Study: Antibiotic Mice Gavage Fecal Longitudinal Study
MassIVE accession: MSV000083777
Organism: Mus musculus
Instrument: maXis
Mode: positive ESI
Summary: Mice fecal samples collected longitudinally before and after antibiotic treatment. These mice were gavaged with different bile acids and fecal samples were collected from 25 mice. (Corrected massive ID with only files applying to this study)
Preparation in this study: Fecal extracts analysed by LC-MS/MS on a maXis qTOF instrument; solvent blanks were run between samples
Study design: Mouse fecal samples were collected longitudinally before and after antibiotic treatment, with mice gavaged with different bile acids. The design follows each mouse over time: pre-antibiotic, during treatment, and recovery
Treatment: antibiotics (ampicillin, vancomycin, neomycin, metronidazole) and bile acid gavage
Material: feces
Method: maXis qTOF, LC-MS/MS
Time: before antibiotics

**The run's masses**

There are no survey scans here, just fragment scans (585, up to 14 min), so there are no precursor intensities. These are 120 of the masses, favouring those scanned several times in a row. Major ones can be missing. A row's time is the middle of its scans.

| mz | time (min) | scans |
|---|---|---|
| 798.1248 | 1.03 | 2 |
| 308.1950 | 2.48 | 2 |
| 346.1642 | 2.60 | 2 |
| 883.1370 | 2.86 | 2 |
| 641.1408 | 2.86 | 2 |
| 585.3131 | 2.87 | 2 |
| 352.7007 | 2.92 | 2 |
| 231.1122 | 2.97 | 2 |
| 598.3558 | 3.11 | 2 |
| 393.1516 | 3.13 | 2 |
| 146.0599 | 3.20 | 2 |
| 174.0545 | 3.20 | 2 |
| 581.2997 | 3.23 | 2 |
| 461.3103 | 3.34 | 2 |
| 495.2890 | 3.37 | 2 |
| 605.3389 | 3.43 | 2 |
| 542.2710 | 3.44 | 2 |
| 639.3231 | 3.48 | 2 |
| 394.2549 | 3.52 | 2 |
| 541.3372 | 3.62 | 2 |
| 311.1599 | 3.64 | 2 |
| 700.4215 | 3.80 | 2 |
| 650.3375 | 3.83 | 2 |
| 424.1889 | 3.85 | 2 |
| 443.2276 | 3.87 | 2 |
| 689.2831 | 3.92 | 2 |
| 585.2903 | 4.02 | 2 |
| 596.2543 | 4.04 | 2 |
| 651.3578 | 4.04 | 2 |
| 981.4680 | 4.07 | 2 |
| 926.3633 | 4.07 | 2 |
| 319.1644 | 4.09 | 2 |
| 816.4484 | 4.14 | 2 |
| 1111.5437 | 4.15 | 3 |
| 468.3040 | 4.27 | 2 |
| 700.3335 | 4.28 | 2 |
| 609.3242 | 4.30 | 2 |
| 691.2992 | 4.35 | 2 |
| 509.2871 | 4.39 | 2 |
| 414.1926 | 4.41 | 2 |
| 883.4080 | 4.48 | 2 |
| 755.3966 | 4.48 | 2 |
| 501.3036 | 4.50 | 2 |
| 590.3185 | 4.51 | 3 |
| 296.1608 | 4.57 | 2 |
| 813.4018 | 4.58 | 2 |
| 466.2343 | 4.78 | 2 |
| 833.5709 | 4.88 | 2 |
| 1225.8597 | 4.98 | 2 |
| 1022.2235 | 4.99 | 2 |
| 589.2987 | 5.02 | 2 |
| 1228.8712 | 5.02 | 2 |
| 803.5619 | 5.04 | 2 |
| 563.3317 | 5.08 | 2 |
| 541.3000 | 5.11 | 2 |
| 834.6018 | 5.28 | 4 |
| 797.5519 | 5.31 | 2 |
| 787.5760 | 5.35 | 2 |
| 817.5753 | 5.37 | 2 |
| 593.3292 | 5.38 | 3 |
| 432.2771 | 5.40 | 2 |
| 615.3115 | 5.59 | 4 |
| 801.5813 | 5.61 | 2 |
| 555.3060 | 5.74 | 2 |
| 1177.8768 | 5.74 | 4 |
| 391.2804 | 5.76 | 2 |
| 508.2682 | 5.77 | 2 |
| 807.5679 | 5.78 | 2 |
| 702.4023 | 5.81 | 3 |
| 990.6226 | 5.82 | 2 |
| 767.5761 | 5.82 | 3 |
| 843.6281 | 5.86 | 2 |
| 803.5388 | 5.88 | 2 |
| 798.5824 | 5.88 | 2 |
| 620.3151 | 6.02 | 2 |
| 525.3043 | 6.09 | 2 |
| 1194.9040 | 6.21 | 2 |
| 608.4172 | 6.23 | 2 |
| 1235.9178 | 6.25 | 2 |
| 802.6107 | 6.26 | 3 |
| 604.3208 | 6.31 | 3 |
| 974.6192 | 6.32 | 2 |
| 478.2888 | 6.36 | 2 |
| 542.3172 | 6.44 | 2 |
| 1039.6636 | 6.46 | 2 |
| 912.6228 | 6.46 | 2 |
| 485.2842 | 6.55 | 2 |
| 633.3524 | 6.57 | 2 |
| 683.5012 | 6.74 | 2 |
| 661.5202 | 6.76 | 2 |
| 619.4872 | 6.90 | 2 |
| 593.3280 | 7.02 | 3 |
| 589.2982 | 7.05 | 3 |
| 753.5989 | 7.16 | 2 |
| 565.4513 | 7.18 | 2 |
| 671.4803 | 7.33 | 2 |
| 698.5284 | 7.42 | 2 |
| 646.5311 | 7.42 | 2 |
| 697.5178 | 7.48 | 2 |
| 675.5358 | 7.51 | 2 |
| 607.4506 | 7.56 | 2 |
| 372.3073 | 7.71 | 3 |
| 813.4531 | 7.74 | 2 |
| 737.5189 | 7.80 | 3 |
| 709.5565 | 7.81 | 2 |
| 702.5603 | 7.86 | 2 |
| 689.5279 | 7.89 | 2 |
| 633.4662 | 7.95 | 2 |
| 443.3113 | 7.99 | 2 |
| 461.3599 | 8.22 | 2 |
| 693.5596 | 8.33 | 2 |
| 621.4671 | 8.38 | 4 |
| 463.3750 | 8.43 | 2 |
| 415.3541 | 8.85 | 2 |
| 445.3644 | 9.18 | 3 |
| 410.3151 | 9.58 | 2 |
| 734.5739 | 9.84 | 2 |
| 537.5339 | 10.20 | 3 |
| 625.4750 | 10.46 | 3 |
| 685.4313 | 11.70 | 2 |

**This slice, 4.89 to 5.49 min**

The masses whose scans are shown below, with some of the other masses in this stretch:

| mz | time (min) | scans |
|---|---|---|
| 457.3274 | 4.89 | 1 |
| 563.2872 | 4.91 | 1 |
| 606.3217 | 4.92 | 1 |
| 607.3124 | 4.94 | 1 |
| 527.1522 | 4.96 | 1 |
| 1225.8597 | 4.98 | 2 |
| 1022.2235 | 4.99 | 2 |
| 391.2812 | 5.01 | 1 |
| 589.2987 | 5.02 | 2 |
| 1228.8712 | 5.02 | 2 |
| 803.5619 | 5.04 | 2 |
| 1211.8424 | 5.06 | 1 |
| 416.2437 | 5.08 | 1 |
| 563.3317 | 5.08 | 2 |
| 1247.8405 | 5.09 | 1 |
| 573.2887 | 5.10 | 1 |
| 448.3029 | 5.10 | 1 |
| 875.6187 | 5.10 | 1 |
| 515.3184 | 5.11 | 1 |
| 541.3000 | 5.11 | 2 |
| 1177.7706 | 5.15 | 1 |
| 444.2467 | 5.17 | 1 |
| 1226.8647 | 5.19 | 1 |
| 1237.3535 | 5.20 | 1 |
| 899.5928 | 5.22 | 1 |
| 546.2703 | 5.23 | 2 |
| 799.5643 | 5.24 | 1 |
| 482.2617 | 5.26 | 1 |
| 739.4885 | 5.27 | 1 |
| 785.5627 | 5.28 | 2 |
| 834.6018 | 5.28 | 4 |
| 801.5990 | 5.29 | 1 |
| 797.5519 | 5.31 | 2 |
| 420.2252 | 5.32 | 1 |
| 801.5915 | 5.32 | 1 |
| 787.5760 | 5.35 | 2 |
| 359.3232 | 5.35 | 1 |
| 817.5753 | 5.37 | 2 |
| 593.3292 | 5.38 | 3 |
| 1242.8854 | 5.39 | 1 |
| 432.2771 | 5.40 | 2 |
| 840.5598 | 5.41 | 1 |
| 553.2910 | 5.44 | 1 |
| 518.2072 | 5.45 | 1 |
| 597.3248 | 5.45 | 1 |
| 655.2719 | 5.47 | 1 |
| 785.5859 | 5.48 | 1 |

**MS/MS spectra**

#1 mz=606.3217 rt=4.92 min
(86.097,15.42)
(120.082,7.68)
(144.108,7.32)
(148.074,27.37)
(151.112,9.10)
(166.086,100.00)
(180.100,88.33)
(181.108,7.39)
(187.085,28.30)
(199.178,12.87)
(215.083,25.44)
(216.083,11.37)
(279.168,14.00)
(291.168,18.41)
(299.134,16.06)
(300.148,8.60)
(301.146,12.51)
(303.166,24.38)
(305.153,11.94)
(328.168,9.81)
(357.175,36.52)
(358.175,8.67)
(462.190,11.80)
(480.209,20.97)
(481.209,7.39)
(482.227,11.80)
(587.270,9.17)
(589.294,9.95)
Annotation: Fragments with one fitting formula: 151.112 C10H15O+, 86.097 C5H12N+. Formula: undetermined. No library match.

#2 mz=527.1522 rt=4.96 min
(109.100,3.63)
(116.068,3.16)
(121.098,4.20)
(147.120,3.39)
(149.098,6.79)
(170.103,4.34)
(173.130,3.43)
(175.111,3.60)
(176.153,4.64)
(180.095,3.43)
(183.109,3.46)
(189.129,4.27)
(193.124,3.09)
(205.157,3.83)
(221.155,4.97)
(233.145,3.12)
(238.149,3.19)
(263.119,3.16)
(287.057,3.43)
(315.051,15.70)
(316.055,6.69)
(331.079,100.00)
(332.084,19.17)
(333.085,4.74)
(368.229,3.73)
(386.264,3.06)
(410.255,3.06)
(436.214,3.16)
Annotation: Best ion formula, uncertain: C25H28NaO11+. Confidence 0.85.
Peak formulas, by exact mass: 315.051 C16H11O7+

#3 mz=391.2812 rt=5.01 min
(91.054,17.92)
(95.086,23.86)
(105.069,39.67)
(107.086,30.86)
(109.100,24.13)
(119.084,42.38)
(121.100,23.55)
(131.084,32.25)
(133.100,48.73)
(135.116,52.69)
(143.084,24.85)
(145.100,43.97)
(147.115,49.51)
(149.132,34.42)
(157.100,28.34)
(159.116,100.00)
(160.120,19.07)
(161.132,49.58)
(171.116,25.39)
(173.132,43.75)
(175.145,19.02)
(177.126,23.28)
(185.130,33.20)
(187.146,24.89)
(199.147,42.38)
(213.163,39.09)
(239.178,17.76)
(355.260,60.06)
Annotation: Ion formula C24H39O4+; adduct and structure open. Confidence 1.00.
Peak formulas, by exact mass: 355.260 C24H35O2+ (2 H2O lost) | 213.163 C16H21+ (C8H18O4 lost) | 199.147 C15H19+ (C9H20O4 lost) | 177.126 C12H17O+ | 173.132 C13H17+ | 171.116 C13H15+ | 161.132 C12H17+ | 159.116 C12H15+ | 149.132 C11H17+ | 145.100 C11H13+ | 135.116 C10H15+ | 109.100 C8H13+ | 107.086 C8H11+ | 105.069 C8H9+ | 95.086 C7H11+ | 91.054 C7H7+

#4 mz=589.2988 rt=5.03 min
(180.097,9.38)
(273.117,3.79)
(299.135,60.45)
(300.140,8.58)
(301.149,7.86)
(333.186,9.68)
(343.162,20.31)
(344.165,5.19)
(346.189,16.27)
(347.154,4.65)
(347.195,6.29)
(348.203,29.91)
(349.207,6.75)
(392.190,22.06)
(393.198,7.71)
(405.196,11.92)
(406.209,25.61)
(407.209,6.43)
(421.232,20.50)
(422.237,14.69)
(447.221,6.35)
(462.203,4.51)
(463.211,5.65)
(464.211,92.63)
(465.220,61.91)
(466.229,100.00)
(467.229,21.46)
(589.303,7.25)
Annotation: C33H41N4O6+; most likely C33H40N4O6 as [M+H]+. No structure assigned. Confidence 0.85.
Chance of each structure for C33H40N4O6 [M+H]+: CC=C1C(=CC2=NC(=Cc3[nH]c(CC4NC(=O)C(CC)=C4C)c(C)c3CCC(=O)O)C(CCC(=O)O)=C2C)NC(=O)C1C (in silico) (0.13) | not listed (0.87)
Peak formulas, by exact mass: 589.303 C33H41N4O6+ precursor | 467.229 C25H31N4O5+ (C8H10O lost) | 464.211 C30H28N2O3+• | 463.211 C28H31O6+ (C5H10N4 lost) | 447.221 C22H31N4O6+ (C11H10 lost) | 422.237 C29H30N2O+• | 421.232 C22H33N2O6+ (C11H8N2 lost) | 406.209 C21H30N2O6+• | 393.198 C27H25N2O+ (C6H16N2O5 lost) | 348.203 C19H28N2O4+• | 343.162 C14H23N4O6+ | 333.186 C23H25O2+ | 301.149 C12H21N4O5+ | 299.135 C12H19N4O5+ | 180.097 C5H14N3O4+

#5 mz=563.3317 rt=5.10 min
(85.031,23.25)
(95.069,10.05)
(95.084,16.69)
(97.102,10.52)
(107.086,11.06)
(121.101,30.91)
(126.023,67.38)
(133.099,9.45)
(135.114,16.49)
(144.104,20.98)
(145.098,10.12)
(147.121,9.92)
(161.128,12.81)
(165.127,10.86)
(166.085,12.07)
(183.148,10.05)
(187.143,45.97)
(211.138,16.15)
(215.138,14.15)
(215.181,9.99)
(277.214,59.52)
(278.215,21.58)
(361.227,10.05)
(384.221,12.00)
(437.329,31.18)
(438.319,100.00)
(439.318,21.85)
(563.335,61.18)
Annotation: Best ion formula, uncertain: C27H51N2O8S+. This scan alone may not settle the call. Confidence 0.59.
Chance of each structure for C27H50N2O8S [M+H]+: C[N+](C)(C)CC(CC(=O)[O-])OC(=O)CCCCCCCC=CCCCCCCCC(=O)NCCS(=O)(=O)O (in silico) (0.10) | not listed (0.90)
Peak formulas, by exact mass: 563.335 C27H51N2O8S+ precursor | 437.329 C23H49O5S+ (C4H2N2O3 lost) | 384.221 C20H34NO4S+ (C7H17NO4 lost) | 215.138 C10H19N2O3+ | 187.143 C9H19N2O2+ | 183.148 C10H19N2O+ | 165.127 C11H17O+ | 161.128 C7H17N2O2+ | 147.121 C8H19S+ | 126.023 C2H8NO3S+ | 121.101 C9H13+ | 107.086 C8H11+ | 97.102 C7H13+

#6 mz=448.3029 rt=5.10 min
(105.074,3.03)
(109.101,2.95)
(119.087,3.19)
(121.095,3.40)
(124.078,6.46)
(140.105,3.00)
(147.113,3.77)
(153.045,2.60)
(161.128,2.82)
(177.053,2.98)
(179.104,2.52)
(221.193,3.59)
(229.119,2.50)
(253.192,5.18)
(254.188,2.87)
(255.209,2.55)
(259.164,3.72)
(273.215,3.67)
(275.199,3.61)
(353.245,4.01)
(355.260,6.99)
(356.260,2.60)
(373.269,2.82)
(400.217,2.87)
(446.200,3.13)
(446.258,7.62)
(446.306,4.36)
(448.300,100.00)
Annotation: Best ion formula, uncertain: C24H43NNaO5+. This ion alone may not settle the call.

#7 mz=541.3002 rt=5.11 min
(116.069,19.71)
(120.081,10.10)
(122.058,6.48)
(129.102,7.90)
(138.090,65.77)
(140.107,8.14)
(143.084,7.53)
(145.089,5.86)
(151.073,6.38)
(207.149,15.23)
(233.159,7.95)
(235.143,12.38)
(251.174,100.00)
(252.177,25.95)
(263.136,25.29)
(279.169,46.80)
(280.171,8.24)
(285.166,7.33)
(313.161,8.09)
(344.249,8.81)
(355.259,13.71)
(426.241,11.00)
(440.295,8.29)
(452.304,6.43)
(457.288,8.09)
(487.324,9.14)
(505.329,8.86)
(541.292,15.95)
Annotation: Best ion formula, uncertain: C29H41N4O6+. Confidence 0.74.
Peak formulas, by exact mass: 355.259 C19H35N2O4+ (C10H6N2O2 lost) | 279.169 C15H23N2O3+ | 251.174 C14H23N2O2+ | 235.143 C13H19N2O2+ | 207.149 C12H19N2O+ | 140.107 C8H14NO+ | 138.090 C6H10N4+• | 129.102 C6H13N2O+ | 120.081 C8H10N+

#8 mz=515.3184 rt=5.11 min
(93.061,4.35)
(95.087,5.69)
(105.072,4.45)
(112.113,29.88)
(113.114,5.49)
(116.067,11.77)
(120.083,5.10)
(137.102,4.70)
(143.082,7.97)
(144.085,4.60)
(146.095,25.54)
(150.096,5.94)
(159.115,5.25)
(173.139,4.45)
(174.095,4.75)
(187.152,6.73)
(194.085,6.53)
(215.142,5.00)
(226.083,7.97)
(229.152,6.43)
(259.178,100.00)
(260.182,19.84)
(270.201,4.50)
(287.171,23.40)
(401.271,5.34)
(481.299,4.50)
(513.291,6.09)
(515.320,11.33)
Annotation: Best ion formula, uncertain: C28H43N4O5+. This scan alone may not settle the call. Confidence 0.77.
Chance of each structure for C28H42N4O5 [M+H]+: CC(C)CC1NCCN(C(Cc2ccccc2)C(=O)N2CCC(CC(N)=O)C2C(=O)OC(C)(C)C)C1=O (0.10) | not listed (0.90)
Peak formulas, by exact mass: 515.320 C28H43N4O5+ precursor | 401.271 C26H33N4+ | 287.171 C12H23N4O4+ | 226.083 C9H12N3O4+ | 215.142 C15H19O+ | 173.139 C7H17N4O+ | 143.082 C6H11N2O2+

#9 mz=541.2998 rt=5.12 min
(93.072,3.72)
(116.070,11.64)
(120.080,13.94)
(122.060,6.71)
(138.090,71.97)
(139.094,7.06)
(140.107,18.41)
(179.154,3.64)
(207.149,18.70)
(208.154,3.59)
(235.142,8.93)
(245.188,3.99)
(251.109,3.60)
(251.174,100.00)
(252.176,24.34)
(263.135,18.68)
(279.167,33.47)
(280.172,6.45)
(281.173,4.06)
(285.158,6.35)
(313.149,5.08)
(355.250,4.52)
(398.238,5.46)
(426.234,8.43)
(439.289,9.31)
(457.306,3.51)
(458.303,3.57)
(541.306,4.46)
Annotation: Best ion formula, uncertain: C29H41N4O6+. This scan alone may not settle the call. Confidence 0.73.
Peak formulas, by exact mass: 541.306 C29H41N4O6+ precursor | 313.149 C13H21N4O5+ | 285.158 C17H21N2O2+ | 279.167 C10H23N4O5+ | 263.135 C9H19N4O5+ | 251.174 C14H23N2O2+ | 207.149 C12H19N2O+ | 140.107 C8H14NO+ | 138.090 C8H12NO+ | 122.060 C7H8NO+ | 120.080 C8H10N+ | 116.070 C5H10NO2+

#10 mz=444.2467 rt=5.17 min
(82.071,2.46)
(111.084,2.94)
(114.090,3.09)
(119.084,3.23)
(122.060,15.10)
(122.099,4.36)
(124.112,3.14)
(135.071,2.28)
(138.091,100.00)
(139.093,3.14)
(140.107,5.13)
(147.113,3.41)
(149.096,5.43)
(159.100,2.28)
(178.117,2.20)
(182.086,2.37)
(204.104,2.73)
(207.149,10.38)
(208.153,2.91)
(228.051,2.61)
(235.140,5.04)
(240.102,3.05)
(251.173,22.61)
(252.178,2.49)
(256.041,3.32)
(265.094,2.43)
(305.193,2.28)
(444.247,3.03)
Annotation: Fragments with one fitting formula: 149.096 C10H13O+, 122.060 C7H8NO+. Formula: undetermined. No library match.

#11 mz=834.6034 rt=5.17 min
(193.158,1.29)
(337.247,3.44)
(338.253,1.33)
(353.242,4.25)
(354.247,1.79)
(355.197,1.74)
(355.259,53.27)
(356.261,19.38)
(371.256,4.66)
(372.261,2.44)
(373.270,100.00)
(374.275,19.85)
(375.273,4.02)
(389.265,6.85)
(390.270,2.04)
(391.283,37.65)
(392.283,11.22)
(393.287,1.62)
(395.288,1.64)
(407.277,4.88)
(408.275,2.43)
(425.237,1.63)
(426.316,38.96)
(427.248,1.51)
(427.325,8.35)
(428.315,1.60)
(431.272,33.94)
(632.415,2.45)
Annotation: Ion formula C48H84NO10+; adduct and structure open. Much of the strong signal is not assigned to this ion.

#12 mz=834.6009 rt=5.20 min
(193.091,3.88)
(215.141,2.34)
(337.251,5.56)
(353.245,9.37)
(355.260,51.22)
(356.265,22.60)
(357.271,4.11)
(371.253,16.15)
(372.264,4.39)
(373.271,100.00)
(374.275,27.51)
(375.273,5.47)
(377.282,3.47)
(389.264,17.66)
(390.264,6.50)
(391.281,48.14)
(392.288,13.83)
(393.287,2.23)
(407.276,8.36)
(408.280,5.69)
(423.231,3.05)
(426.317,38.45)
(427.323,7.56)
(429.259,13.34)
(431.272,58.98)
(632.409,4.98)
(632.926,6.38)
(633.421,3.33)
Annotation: Best ion formula, uncertain: C48H84NO10+. Confidence 0.88.
Peak formulas, by exact mass: 431.272 C33H35+ | 429.259 C33H33+ | 426.317 C31H40N+ | 391.281 C24H39O4+ | 390.264 C23H36NO4+ | 373.271 C24H37O3+ | 353.245 C24H33O2+ | 337.251 C24H33O+

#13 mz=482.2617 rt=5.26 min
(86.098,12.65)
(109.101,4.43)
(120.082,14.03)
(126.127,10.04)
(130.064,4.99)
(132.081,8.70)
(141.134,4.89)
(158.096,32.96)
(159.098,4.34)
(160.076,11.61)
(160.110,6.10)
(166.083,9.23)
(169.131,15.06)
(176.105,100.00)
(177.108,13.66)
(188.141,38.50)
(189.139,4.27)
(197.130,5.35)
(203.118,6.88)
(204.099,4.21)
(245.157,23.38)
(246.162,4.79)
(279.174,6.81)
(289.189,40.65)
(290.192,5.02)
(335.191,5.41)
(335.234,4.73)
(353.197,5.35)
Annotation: Fragments with one fitting formula: 158.096 C11H12N+, 132.081 C9H10N+, 126.127 C8H16N+. Formula: undetermined. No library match.

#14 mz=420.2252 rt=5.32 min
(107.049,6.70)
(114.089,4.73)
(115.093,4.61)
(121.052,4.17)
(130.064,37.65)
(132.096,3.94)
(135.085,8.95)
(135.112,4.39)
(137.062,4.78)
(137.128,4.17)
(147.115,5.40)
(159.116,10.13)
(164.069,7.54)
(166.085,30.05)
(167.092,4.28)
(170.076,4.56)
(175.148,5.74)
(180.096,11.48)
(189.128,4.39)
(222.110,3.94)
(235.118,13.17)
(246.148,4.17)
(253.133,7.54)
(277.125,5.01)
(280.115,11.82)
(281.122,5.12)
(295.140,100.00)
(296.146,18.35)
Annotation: Fragments with one fitting formula: 159.116 C12H15+, 130.064 C9H8N+. Formula: undetermined. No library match.

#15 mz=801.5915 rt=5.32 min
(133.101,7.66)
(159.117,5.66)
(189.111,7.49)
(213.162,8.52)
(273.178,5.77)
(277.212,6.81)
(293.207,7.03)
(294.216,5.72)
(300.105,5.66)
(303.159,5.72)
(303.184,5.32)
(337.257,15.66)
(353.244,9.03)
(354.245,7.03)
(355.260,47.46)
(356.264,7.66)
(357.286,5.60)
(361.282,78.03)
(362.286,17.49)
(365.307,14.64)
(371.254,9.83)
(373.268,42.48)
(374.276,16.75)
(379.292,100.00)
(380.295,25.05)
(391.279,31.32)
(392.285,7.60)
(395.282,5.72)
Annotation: Fragments with one fitting formula: 159.117 C12H15+, 133.101 C10H13+. Formula: undetermined. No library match.

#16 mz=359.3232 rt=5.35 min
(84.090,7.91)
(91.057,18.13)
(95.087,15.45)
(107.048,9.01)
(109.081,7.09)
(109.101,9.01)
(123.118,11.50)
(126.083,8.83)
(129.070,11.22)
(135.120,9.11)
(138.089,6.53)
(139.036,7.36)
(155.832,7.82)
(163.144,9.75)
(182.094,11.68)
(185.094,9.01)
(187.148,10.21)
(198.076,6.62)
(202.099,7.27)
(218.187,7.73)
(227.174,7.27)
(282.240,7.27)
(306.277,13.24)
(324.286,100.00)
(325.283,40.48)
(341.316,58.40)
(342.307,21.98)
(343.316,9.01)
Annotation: Precursor loses H2O + NH3 to 324.286. Fragments with one fitting formula: 129.070 C10H9+, 109.101 C8H13+. Formula: undetermined. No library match.

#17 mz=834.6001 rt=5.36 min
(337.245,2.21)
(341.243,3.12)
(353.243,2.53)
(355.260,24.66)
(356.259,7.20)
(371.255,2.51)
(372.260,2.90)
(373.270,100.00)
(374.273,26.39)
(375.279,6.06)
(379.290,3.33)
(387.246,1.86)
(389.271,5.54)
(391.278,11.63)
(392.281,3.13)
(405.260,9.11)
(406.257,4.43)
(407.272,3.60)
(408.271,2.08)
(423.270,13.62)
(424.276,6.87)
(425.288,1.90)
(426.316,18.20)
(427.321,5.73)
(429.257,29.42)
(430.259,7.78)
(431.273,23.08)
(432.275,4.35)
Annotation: C48H84NO10+; most likely C48H80O10 as [M+NH4]+. No structure assigned. Much of the strong signal is not assigned to this ion.

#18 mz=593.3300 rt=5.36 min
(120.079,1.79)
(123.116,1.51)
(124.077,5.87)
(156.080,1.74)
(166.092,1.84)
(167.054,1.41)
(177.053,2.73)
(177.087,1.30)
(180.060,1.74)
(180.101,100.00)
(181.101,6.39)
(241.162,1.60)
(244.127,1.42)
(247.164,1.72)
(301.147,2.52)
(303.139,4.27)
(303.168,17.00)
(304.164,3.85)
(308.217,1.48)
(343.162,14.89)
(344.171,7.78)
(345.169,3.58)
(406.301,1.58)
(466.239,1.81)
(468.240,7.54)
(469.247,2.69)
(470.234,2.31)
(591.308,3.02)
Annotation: C33H45N4O6+; most likely C33H44N4O6 as [M+H]+. No structure assigned. This scan alone may not settle the call. Confidence 0.80.
Chance of each structure for C33H44N4O6 [M+H]+: Urobilinogen, CCC1=C(C)C(Cc2[nH]c(Cc3[nH]c(CC4NC(=O)C(C)=C4CC)c(C)c3CCC(=O)O)c(CCC(=O)O)c2C)NC1=O (0.34) | CCC1=C(C)C(Cc2[nH]c(Cc3[nH]c(CC4NC(=O)C(CC)=C4C)c(C)c3CCC(=O)O)c(CCC(=O)O)c2C)NC1=O (0.03) | CCC1=C(C)C(Cc2[nH]c(Cc3[nH]c(C=C4NC(=O)C(C)C4CC)c(C)c3CCC(=O)O)c(CCC(=O)O)c2C)NC1=O (0.03) | not listed (0.60)
Peak formulas, by exact mass: 343.162 C14H23N4O6+ | 303.139 C21H19O2+ | 180.101 C10H14NO2+

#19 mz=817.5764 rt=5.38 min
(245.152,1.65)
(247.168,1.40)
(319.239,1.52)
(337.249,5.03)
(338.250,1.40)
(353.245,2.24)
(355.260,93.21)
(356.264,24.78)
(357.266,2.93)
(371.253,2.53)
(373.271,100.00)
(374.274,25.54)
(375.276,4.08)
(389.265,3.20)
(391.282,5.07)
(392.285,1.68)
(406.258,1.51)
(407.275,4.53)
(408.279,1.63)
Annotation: Ion formula C48H81O10+; adduct and structure open.

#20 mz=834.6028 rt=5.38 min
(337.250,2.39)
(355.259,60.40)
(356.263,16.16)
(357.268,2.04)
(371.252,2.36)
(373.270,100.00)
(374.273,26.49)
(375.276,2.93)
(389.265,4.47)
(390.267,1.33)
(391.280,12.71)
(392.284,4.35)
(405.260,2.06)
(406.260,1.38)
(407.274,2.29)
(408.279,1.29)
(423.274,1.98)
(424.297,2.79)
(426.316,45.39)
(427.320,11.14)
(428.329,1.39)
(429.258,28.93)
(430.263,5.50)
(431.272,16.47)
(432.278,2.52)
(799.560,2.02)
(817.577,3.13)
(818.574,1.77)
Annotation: Ion formula C48H84NO10+; adduct and structure open.

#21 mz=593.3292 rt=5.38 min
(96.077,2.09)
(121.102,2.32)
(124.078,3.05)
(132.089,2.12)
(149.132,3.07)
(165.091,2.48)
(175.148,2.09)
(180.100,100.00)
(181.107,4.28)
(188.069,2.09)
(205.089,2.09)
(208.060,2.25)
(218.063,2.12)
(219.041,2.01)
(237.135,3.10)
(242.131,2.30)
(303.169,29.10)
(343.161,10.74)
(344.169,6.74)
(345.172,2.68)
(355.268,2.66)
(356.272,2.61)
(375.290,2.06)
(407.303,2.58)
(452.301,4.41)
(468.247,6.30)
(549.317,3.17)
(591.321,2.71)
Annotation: Tentatively Urobilinogen, CCC1=C(C)C(Cc2[nH]c(Cc3[nH]c(CC4NC(=O)C(C)=C4CC)c(C)c3CCC(=O)O)c(CCC(=O)O)c2C)NC1=O (C33H44N4O6, [M+H]+). Confidence 0.60.
Chance of each structure for C33H44N4O6 [M+H]+: Urobilinogen, CCC1=C(C)C(Cc2[nH]c(Cc3[nH]c(CC4NC(=O)C(C)=C4CC)c(C)c3CCC(=O)O)c(CCC(=O)O)c2C)NC1=O (0.60) | CCC1=C(C)C(Cc2[nH]c(Cc3[nH]c(CC4NC(=O)C(CC)=C4C)c(C)c3CCC(=O)O)c(CCC(=O)O)c2C)NC1=O (0.06) | not listed (0.34)
Peak formulas, by exact mass: 468.247 C26H34N3O5+ (C7H11NO lost) | 343.161 C14H23N4O6+ | 303.169 C17H23N2O3+ | 181.107 C7H17O5+ | 180.100 C8H12N4O+•

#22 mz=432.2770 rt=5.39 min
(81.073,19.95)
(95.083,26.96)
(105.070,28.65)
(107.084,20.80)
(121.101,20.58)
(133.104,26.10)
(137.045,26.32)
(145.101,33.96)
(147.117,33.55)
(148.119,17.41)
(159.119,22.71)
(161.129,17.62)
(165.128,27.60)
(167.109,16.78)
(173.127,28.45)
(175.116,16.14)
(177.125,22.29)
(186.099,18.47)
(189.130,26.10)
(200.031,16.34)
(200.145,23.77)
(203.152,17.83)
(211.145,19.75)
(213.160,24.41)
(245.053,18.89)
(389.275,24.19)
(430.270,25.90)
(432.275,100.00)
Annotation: Best ion formula, uncertain: C22H42NO5S+.

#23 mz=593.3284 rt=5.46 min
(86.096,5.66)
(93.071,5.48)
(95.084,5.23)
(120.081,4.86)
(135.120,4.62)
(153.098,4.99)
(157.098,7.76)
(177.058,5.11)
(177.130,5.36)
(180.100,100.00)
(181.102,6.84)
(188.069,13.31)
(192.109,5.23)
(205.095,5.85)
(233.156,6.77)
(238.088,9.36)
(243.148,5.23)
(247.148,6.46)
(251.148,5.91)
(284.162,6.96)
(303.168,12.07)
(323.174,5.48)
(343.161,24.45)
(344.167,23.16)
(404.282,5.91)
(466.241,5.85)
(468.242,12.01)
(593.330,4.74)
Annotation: Best ion formula, uncertain: C33H45N4O6+. This scan alone may not settle the call. Confidence 0.71.
Chance of each structure for C33H44N4O6 [M+H]+: Urobilinogen, CCC1=C(C)C(Cc2[nH]c(Cc3[nH]c(CC4NC(=O)C(C)=C4CC)c(C)c3CCC(=O)O)c(CCC(=O)O)c2C)NC1=O (0.30) | not listed (0.70)
Peak formulas, by exact mass: 593.330 C33H45N4O6+ precursor | 468.242 C30H32N2O3+• | 344.167 C14H24N4O6+• | 343.161 C14H23N4O6+ | 323.174 C20H23N2O2+ | 303.168 C17H23N2O3+ | 251.148 C11H23O6+ | 247.148 C19H19+ | 243.148 C15H19N2O+ | 180.100 C8H12N4O+• | 120.081 C8H10N+ | 86.096 C5H12N+

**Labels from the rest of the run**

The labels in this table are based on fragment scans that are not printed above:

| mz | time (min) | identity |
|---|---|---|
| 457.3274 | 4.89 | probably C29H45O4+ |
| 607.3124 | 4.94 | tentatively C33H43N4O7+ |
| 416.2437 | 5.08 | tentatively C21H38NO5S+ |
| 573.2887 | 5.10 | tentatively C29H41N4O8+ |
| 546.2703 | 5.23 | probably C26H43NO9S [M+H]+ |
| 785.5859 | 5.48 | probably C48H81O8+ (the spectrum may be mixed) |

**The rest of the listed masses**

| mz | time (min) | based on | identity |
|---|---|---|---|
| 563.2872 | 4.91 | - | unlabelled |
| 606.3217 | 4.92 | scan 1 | unlabelled |
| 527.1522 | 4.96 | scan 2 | tentatively C25H28NaO11+ |
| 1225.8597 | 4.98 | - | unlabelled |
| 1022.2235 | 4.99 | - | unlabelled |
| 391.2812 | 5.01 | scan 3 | C24H39O4+ |
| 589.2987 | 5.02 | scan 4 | probably C33H40N4O6 [M+H]+ |
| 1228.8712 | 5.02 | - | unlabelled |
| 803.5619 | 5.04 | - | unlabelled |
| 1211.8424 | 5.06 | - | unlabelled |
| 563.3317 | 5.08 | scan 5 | tentatively C27H51N2O8S+ |
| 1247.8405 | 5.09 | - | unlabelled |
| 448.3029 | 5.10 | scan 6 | tentatively C24H43NNaO5+ |
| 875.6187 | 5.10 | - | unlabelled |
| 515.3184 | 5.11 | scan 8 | tentatively C28H43N4O5+ |
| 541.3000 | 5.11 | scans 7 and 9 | tentatively C29H41N4O6+ |
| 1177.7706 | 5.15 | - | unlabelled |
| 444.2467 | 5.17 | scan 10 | unlabelled |
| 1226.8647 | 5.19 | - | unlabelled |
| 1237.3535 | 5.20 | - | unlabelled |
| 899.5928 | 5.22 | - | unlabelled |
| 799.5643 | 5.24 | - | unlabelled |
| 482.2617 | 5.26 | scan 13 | unlabelled |
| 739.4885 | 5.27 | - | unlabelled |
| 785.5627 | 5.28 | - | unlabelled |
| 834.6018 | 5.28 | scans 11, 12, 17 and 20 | probably C48H80O10 [M+NH4]+ (the spectrum may be mixed) |
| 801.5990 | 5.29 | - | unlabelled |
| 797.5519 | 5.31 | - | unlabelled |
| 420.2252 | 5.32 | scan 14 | unlabelled |
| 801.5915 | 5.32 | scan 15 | unlabelled |
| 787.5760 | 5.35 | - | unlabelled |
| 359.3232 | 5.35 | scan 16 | unlabelled |
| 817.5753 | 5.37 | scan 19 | probably C48H81O10+ |
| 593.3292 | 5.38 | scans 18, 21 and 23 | tentatively Urobilinogen, C33H44N4O6 [M+H]+ |
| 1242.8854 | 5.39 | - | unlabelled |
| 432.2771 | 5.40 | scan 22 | tentatively C22H42NO5S+ |
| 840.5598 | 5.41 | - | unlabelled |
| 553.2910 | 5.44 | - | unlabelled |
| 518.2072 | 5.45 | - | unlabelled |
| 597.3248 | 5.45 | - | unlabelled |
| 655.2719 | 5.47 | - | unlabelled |